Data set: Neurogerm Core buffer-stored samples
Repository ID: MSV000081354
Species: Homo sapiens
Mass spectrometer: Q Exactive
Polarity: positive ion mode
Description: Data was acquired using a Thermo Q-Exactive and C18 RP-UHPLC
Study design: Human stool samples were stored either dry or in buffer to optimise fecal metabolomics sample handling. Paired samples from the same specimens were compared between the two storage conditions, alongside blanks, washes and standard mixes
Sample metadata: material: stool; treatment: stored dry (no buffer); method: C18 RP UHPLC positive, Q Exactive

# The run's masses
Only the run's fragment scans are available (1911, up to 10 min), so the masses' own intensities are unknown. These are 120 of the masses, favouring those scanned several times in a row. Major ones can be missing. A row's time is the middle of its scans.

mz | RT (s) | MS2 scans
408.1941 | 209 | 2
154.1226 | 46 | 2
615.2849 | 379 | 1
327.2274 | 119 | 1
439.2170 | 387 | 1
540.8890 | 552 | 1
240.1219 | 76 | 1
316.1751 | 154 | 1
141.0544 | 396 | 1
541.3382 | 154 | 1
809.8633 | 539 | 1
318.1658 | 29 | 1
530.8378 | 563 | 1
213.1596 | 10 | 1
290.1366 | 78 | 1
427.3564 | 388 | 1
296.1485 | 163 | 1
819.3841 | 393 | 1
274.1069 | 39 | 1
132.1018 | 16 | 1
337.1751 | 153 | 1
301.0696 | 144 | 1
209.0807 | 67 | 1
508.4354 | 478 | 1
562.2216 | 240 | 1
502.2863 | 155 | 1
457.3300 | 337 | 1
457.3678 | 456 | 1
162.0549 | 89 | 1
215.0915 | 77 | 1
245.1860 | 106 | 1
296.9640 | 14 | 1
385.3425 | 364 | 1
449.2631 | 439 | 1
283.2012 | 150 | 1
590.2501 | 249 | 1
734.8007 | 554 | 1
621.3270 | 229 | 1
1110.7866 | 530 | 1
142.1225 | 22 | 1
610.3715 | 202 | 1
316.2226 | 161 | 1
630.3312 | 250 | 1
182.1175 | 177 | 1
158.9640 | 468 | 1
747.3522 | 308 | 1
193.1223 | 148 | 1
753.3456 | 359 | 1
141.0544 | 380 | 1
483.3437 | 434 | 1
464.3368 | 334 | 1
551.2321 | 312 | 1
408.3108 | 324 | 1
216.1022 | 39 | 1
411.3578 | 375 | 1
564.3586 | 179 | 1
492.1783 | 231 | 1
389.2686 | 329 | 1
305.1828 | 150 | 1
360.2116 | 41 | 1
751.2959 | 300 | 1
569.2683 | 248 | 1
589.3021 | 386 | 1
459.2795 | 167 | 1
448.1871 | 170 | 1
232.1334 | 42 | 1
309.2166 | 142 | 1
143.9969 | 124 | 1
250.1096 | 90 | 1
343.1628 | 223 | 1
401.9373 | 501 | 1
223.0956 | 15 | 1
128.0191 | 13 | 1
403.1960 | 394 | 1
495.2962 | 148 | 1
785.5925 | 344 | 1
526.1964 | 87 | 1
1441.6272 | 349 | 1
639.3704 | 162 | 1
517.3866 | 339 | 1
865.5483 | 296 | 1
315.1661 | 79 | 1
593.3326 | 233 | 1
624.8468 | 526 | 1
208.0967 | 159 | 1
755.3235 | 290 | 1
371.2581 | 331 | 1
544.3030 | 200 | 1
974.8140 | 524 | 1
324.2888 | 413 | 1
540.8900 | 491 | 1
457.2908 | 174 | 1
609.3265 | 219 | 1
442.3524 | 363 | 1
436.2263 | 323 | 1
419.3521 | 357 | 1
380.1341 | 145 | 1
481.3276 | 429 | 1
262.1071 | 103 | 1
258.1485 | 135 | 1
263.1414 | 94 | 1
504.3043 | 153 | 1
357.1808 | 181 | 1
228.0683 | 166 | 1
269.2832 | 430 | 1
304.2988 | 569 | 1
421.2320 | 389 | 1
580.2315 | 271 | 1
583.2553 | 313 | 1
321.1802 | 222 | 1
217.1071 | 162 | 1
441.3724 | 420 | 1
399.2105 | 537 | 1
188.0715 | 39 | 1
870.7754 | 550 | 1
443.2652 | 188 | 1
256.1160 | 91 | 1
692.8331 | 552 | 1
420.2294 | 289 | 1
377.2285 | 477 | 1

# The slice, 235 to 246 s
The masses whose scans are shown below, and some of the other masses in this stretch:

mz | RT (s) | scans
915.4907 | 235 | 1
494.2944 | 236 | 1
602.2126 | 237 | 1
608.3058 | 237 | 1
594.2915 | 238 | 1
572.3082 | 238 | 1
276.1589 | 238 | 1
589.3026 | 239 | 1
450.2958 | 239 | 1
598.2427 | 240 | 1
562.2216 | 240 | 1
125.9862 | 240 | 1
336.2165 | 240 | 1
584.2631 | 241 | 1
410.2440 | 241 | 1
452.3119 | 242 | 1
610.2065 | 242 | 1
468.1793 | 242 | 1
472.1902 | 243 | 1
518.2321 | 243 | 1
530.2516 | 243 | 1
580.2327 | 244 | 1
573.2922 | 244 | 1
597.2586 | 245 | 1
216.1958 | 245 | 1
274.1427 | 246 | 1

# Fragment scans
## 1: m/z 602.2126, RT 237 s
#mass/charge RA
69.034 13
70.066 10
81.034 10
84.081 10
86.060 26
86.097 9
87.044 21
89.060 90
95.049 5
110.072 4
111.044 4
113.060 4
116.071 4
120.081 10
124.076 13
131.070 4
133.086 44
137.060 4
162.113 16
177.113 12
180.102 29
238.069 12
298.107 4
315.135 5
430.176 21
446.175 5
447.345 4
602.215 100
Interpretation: Small ions: 162.113 C7H16NO3+, 133.086 C6H13O3+, 124.076 C7H10NO+, 120.081 C8H10N+, 95.049 C6H7O+, 89.060 C4H9O2+, 87.044 C4H7O2+, 86.097 C5H12N+, 86.060 C4H8NO+, 84.081 C5H10N+, 81.034 C5H5O+, 70.066 C4H8N+, 69.034 C4H5O+. Possible markers: 133.086 (polyethylene glycol unit), 89.060 (polyethylene glycol unit). Tentative formulas, best first: C32H32N3O9+ 0.12.

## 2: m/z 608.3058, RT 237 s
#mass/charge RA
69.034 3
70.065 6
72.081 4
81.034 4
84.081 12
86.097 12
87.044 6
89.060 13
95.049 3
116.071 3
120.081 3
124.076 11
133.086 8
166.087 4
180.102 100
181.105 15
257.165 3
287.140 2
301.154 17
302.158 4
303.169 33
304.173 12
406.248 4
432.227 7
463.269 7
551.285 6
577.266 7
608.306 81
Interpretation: Small ions: 133.086 C6H13O3+, 124.076 C7H10NO+, 89.060 C4H9O2+, 87.044 C4H7O2+, 86.097 C5H12N+, 84.081 C5H10N+, 70.065 C4H8N+.

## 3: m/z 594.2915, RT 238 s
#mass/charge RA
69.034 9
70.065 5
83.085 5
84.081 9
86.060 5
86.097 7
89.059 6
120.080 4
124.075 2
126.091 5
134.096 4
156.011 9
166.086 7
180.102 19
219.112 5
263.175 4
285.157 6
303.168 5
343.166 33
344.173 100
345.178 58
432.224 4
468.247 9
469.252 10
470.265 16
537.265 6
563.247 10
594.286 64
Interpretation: Small ions: 89.059 C4H9O2+, 86.097 C5H12N+, 84.081 C5H10N+, 83.085 C6H11+, 69.034 C4H5O+.

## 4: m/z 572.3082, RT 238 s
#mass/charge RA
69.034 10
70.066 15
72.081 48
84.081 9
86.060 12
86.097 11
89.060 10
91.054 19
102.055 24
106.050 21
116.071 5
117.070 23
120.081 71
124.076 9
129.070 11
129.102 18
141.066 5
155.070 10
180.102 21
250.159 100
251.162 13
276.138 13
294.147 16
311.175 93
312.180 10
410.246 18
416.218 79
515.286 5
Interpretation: Small ions: 155.070 C8H11O3+, 129.102 C6H13N2O+, 129.070 C10H9+, 124.076 C7H10NO+, 120.081 C8H10N+, 117.070 C9H9+, 116.071 C5H10NO2+, 106.050 C3H8NO3+, 102.055 C4H8NO2+, 91.054 C7H7+, 89.060 C4H9O2+, 86.097 C5H12N+, 86.060 C4H8NO+, 84.081 C5H10N+, 72.081 C4H10N+, 70.066 C4H8N+, 69.034 C4H5O+. Possible markers: 120.081 (phenylalanine immonium), 91.054 (benzyl or tropylium), 70.066 (proline immonium).

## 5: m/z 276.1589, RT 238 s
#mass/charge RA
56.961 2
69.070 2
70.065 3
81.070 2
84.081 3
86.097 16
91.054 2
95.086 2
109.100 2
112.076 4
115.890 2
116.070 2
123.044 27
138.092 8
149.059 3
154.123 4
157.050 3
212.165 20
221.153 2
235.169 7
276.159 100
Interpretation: C16H22NO3+; most likely C16H21NO3 as [M+H]+. No structure assigned.
Fragment ions:
- 69.070 = C5H9+
- 70.065 = C4H8N+
- 81.070 = C6H9+ loss of C10H13NO3
- 84.081 = C5H10N+ loss of C11H12O3
- 86.097 = C5H12N+ loss of C11H10O3
- 91.054 = C7H7+ loss of C9H15NO3
- 95.086 = C7H11+ loss of C9H11NO3
- 112.076 = C6H10NO+ loss of C10H12O2
- 116.070 = C5H10NO2+ loss of C11H12O
- 123.044 = C7H7O2+ loss of C9H15NO
- 138.092 = C8H12NO+ loss of C8H10O2
- 149.059 = C9H9O2+ loss of C7H13NO
- 154.123 = C9H16NO+ loss of C7H6O2
- 221.153 = C14H21O2+ loss of C2HNO
- 276.159 = C16H22NO3+ (precursor)
Structure candidates for C16H21NO3 [M+H]+, most likely first:
- O=C(C=CCCc1ccc(O)c(O)c1)N1CCCCC1 (in silico): 21%
- something else: 79%

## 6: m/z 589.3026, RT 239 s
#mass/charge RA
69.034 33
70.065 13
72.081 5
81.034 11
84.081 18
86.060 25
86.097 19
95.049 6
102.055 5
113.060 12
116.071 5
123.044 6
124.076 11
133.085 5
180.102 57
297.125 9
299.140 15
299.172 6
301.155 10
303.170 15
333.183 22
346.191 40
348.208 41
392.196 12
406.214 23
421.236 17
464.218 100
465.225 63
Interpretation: C33H41N4O6+; most likely C33H40N4O6 as [M+H]+. No structure assigned. Likely class: Tetrapyrroles and derivatives.
Fragment ions:
- 69.034 = C4H5O+
- 70.065 = C4H8N+
- 72.081 = C4H10N+
- 81.034 = C5H5O+
- 84.081 = C5H10N+
- 86.060 = C4H8NO+
- 86.097 = C5H12N+
- 95.049 = C6H7O+
- 102.055 = C4H8NO2+
- 113.060 = C6H9O2+
- 116.071 = C5H10NO2+
- 123.044 = C7H7O2+
- 124.076 = C7H10NO+
- 180.102 = C10H14NO2+
- 297.125 = C17H17N2O3+
- 299.140 = C17H19N2O3+
- 299.172 = C13H23N4O4+
- 301.155 = C17H21N2O3+
- 303.170 = C17H23N2O3+
- 333.183 = C21H23N3O+•
- 346.191 = C22H24N3O+
- 348.208 = C22H26N3O+
- 392.196 = C23H26N3O3+ loss of C10H15NO3
- 406.214 = C24H28N3O3+ loss of C9H13NO3
- 464.218 = C26H30N3O5+ loss of C7H11NO
Structure candidates for C33H40N4O6 [M+H]+, most likely first:
- CC=C1C(=Cc2[nH]c(C=C3N=C(CC4NC(=O)C(CC)=C4C)C(C)=C3CCC(=O)O)c(CCC(=O)O)c2C)NC(=O)C1C (in silico): 14%
- something else: 86%

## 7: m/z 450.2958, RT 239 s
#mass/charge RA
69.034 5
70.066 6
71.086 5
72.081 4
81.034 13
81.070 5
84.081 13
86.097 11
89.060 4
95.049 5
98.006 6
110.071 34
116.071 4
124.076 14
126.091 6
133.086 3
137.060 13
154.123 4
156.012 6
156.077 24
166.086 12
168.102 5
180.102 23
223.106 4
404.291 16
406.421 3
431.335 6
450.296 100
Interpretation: C24H40N3O5+; most likely C24H39N3O5 as [M+H]+. No structure assigned.
Fragment ions:
- 69.034 = C4H5O+
- 70.066 = C4H8N+
- 71.086 = C5H11+
- 72.081 = C4H10N+
- 81.034 = C5H5O+
- 81.070 = C6H9+
- 84.081 = C5H10N+
- 86.097 = C5H12N+
- 95.049 = C6H7O+
- 110.071 = C5H8N3+
- 116.071 = C5H10NO2+
- 124.076 = C7H10NO+
- 126.091 = C7H12NO+
- 137.060 = C8H9O2+
- 154.123 = C9H16NO+
- 156.077 = C6H10N3O2+
- 166.086 = C9H12NO2+
- 168.102 = C9H14NO2+
- 180.102 = C10H14NO2+
- 404.291 = C23H38N3O3+ loss of CH2O2
- 450.296 = C24H40N3O5+ (precursor)

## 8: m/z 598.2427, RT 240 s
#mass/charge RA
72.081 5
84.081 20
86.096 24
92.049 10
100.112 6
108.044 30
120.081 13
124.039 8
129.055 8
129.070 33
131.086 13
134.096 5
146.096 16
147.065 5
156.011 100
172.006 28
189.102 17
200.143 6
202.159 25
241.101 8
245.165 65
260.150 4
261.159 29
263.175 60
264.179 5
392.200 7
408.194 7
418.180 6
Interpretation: Small ions: 146.096 C10H12N+, 134.096 C9H12N+, 131.086 C10H11+, 129.070 C10H9+, 129.055 C6H9O3+, 124.039 C6H6NO2+, 120.081 C8H10N+, 108.044 C6H6NO+, 100.112 C6H14N+, 92.049 C6H6N+, 86.096 C5H12N+, 84.081 C5H10N+, 72.081 C4H10N+. Possible markers: 86.096 (leucine or isoleucine immonium), 84.081 (lysine or pipecolate immonium). Tentative formulas, best first: C27H40N3O10S+ 0.16.

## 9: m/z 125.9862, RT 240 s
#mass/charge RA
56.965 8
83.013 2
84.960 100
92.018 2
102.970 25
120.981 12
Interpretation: Reads as calcium adduct ion (CaC3H4NO2+).

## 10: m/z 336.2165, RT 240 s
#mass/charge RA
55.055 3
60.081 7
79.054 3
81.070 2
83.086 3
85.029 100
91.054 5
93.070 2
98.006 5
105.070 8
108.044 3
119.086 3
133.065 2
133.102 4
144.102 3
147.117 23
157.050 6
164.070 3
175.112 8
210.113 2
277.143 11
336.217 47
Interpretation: Composition C19H30NO4+; not identified further. Likely class: Fatty Acyls.
Fragment ions:
- 60.081 = C3H10N+
- 85.029 = C4H5O2+
- 91.054 = C7H7+
- 105.070 = C8H9+
- 147.117 = C11H15+ loss of C8H15NO4
- 157.050 = C7H9O4+ loss of C12H21N
- 175.112 = C12H15O+ loss of C7H15NO3
- 277.143 = C16H21O4+ loss of C3H9N
- 336.217 = C19H30NO4+ (precursor)

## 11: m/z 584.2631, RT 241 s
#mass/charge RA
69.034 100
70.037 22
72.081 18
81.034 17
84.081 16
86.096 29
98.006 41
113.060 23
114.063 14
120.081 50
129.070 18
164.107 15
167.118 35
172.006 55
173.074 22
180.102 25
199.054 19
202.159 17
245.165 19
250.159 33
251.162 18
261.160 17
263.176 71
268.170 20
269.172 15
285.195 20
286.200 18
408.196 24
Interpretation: Small ions: 167.118 C9H15N2O+, 164.107 C10H14NO+, 129.070 C10H9+, 120.081 C8H10N+, 113.060 C6H9O2+, 86.096 C5H12N+, 84.081 C5H10N+, 81.034 C5H5O+, 72.081 C4H10N+, 69.034 C4H5O+. Possible markers: 120.081 (phenylalanine immonium), 86.096 (leucine or isoleucine immonium), 84.081 (lysine or pipecolate immonium).

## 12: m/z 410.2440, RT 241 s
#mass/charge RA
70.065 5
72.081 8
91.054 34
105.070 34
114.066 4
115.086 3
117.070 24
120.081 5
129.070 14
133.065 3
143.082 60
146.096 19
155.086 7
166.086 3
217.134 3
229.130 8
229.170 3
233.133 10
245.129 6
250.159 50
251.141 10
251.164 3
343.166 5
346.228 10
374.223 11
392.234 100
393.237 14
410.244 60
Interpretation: Ion formula probably C24H32N3O3+.
Fragment ions:
- 70.065 = C4H8N+
- 72.081 = C4H10N+
- 91.054 = C7H7+
- 105.070 = C8H9+
- 117.070 = C9H9+
- 120.081 = C8H10N+
- 129.070 = C10H9+
- 143.082 = C6H11N2O2+
- 146.096 = C10H12N+
- 155.086 = C12H11+
- 233.133 = C18H17+ loss of C6H15N3O3
- 245.129 = C14H17N2O2+ loss of C10H15NO
- 250.159 = C18H20N+ loss of C6H12N2O3
- 251.141 = C16H17N3+•
- 346.228 = C23H28N3+ loss of CH2O2 + H2O
- 374.223 = C24H28N3O+ loss of 2 H2O
- 392.234 = C24H30N3O2+ loss of H2O
- 410.244 = C24H32N3O3+ (precursor)

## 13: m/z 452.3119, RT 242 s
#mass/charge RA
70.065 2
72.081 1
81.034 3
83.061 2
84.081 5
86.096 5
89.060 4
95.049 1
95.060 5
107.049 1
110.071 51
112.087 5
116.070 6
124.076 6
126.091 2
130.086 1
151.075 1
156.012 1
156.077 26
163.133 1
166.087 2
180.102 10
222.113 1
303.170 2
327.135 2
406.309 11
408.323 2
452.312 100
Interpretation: C24H42N3O5+; most likely C24H41N3O5 as [M+H]+. No structure assigned.
Fragment ions:
- 70.065 = C4H8N+
- 81.034 = C5H5O+
- 84.081 = C5H10N+
- 86.096 = C5H12N+
- 95.060 = C5H7N2+
- 110.071 = C5H8N3+
- 112.087 = C5H10N3+
- 116.070 = C5H10NO2+
- 124.076 = C7H10NO+
- 156.077 = C6H10N3O2+
- 166.087 = C9H12NO2+
- 180.102 = C10H14NO2+
- 408.323 = C23H42N3O3+ loss of CO2
- 452.312 = C24H42N3O5+ (precursor)
Structure candidates for C24H41N3O5 [M+H]+, most likely first:
- O=C(O)CCCCCCCCCCCCCCCCC(=O)NC(Cc1cnc[nH]1)C(=O)O (in silico): 12%
- O=C(CCCCCCCC1OC1CCCCCCCCO)NC(Cc1cnc[nH]1)C(=O)O (in silico): 7%
- something else: 81%

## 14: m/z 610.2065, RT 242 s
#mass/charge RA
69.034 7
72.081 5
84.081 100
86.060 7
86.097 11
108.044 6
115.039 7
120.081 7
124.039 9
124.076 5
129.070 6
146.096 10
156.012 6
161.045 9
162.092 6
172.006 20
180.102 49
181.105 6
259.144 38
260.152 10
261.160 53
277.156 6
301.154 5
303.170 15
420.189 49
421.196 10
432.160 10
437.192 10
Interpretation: Small ions: 146.096 C10H12N+, 129.070 C10H9+, 124.076 C7H10NO+, 124.039 C6H6NO2+, 120.081 C8H10N+, 115.039 C5H7O3+, 86.097 C5H12N+, 86.060 C4H8NO+, 84.081 C5H10N+, 72.081 C4H10N+, 69.034 C4H5O+. Possible markers: 84.081 (lysine or pipecolate immonium). Tentative formulas, best first: C27H36N3O11S+ 0.12.

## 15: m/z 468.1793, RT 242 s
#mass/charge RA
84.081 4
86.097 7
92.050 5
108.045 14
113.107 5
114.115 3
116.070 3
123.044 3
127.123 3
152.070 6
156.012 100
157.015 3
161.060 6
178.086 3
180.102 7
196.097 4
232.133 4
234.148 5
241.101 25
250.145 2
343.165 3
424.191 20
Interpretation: Neutral losses: CO2 to 424.191. Tentative formulas, best first: C21H30N3O7S+ 0.56. If right, neutral C21H29N3O7S, [M+H]+. If C21H30N3O7S+: assigned product ions: 424.191 C20H30N3O5S+, 234.148 C14H20NO2+, 180.102 C10H14NO2+, 161.060 C10H9O2+, 156.012 C6H6NO2S+, 152.070 C8H10NO2+, 113.107 C6H13N2+, 108.045 C6H6NO+, 92.050 C6H6N+, 86.097 C5H12N+, 84.081 C5H10N+.

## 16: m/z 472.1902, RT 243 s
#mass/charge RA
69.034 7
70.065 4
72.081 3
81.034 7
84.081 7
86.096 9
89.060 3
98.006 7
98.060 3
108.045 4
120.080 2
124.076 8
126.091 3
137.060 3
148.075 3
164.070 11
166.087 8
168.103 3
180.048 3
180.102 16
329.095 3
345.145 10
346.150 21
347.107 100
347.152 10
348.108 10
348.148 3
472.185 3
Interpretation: Small ions: 166.087 C9H12NO2+, 124.076 C7H10NO+, 86.096 C5H12N+, 84.081 C5H10N+, 81.034 C5H5O+, 69.034 C4H5O+. Tentative formulas, best first: C24H30N3O5S+ 0.33.

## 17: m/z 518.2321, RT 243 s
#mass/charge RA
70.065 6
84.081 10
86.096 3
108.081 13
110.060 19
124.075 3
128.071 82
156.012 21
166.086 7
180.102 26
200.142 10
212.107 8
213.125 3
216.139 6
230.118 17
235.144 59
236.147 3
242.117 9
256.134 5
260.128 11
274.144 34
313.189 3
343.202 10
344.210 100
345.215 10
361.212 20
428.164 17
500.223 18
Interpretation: Neutral losses: H2O to 500.223. Small ions: 128.071 C6H10NO2+, 110.060 C6H8NO+, 108.081 C7H10N+, 84.081 C5H10N+, 70.065 C4H8N+. Tentative formulas, best first: C26H36N3O6S+ 0.29.

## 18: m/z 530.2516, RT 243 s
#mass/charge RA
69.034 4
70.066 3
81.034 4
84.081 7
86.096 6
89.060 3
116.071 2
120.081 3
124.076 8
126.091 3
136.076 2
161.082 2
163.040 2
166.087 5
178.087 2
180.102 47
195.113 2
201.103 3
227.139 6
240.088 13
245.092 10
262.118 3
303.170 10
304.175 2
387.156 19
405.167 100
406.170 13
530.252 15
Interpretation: Small ions: 124.076 C7H10NO+, 86.096 C5H12N+, 84.081 C5H10N+. Tentative formulas, best first: C24H40N3O8S+ 0.09.

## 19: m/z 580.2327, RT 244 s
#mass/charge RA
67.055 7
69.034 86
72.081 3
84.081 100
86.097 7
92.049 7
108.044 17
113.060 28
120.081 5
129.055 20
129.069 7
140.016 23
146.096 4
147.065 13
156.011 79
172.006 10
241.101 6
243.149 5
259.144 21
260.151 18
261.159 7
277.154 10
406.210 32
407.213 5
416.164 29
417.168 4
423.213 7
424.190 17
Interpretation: Ion formula probably C27H38N3O9S+.
Fragment ions:
- 67.055 = C5H7+
- 69.034 = C4H5O+
- 84.081 = C5H10N+
- 86.097 = C5H12N+
- 92.049 = C6H6N+
- 108.044 = C6H6NO+
- 113.060 = C6H9O2+
- 120.081 = C8H10N+
- 129.055 = C6H9O3+
- 129.069 = C10H9+
- 140.016 = C6H6NOS+
- 147.065 = C6H11O4+
- 156.011 = C6H6NO2S+
- 172.006 = C6H6NO3S+
- 243.149 = C15H19N2O+
- 259.144 = C15H19N2O2+
- 260.151 = C15H20N2O2+•
- 261.159 = C15H21N2O2+
- 277.154 = C15H21N2O3+
- 406.210 = C21H30N2O6+•
- 416.164 = C21H26N3O4S+ loss of C6H12O5
- 423.213 = C21H31N2O7+ loss of C6H7NO2S
- 424.190 = C20H30N3O5S+ loss of C7H8O4
Structure candidates for C27H37N3O9S [M+H]+, most likely first:
- CC(C)(O)CN(CC(O)C(Cc1ccccc1)NC(=O)OC1COC2OCC(O)C12)S(=O)(=O)c1ccc(N)cc1 (in silico): 15%
- something else: 85%

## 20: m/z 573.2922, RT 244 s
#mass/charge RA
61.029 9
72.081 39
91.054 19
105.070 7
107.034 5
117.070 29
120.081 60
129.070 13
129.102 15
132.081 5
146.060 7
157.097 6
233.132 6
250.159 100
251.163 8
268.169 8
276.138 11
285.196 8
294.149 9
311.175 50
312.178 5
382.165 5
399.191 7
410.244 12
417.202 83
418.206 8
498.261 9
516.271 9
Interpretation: Small ions: 157.097 C7H13N2O2+, 132.081 C9H10N+, 129.102 C6H13N2O+, 129.070 C10H9+, 120.081 C8H10N+, 117.070 C9H9+, 105.070 C8H9+, 91.054 C7H7+, 72.081 C4H10N+, 61.029 C2H5O2+. Possible markers: 120.081 (phenylalanine immonium), 91.054 (benzyl or tropylium).

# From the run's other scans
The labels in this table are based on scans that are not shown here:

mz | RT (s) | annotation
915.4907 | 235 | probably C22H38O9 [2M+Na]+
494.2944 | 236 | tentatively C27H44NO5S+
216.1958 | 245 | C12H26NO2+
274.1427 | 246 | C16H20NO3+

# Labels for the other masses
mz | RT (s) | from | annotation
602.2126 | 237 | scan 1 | unlabelled
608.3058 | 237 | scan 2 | unlabelled
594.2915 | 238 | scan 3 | unlabelled
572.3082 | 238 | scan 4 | unlabelled
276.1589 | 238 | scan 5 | probably C16H21NO3 [M+H]+
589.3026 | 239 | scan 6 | probably C33H40N4O6 [M+H]+
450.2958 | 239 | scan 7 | probably C24H39N3O5 [M+H]+
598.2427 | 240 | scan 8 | unlabelled
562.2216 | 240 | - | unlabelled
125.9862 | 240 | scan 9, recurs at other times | probably a calcium adduct ion (perhaps background, or a peak's tail)
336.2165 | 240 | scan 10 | C19H30NO4+
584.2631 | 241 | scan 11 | unlabelled
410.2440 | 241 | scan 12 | tentatively C24H32N3O3+
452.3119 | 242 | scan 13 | probably C24H41N3O5 [M+H]+
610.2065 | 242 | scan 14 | unlabelled
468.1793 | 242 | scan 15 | unlabelled
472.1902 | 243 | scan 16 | unlabelled
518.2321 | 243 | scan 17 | unlabelled
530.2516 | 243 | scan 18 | unlabelled
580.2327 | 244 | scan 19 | tentatively C27H38N3O9S+
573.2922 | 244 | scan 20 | unlabelled
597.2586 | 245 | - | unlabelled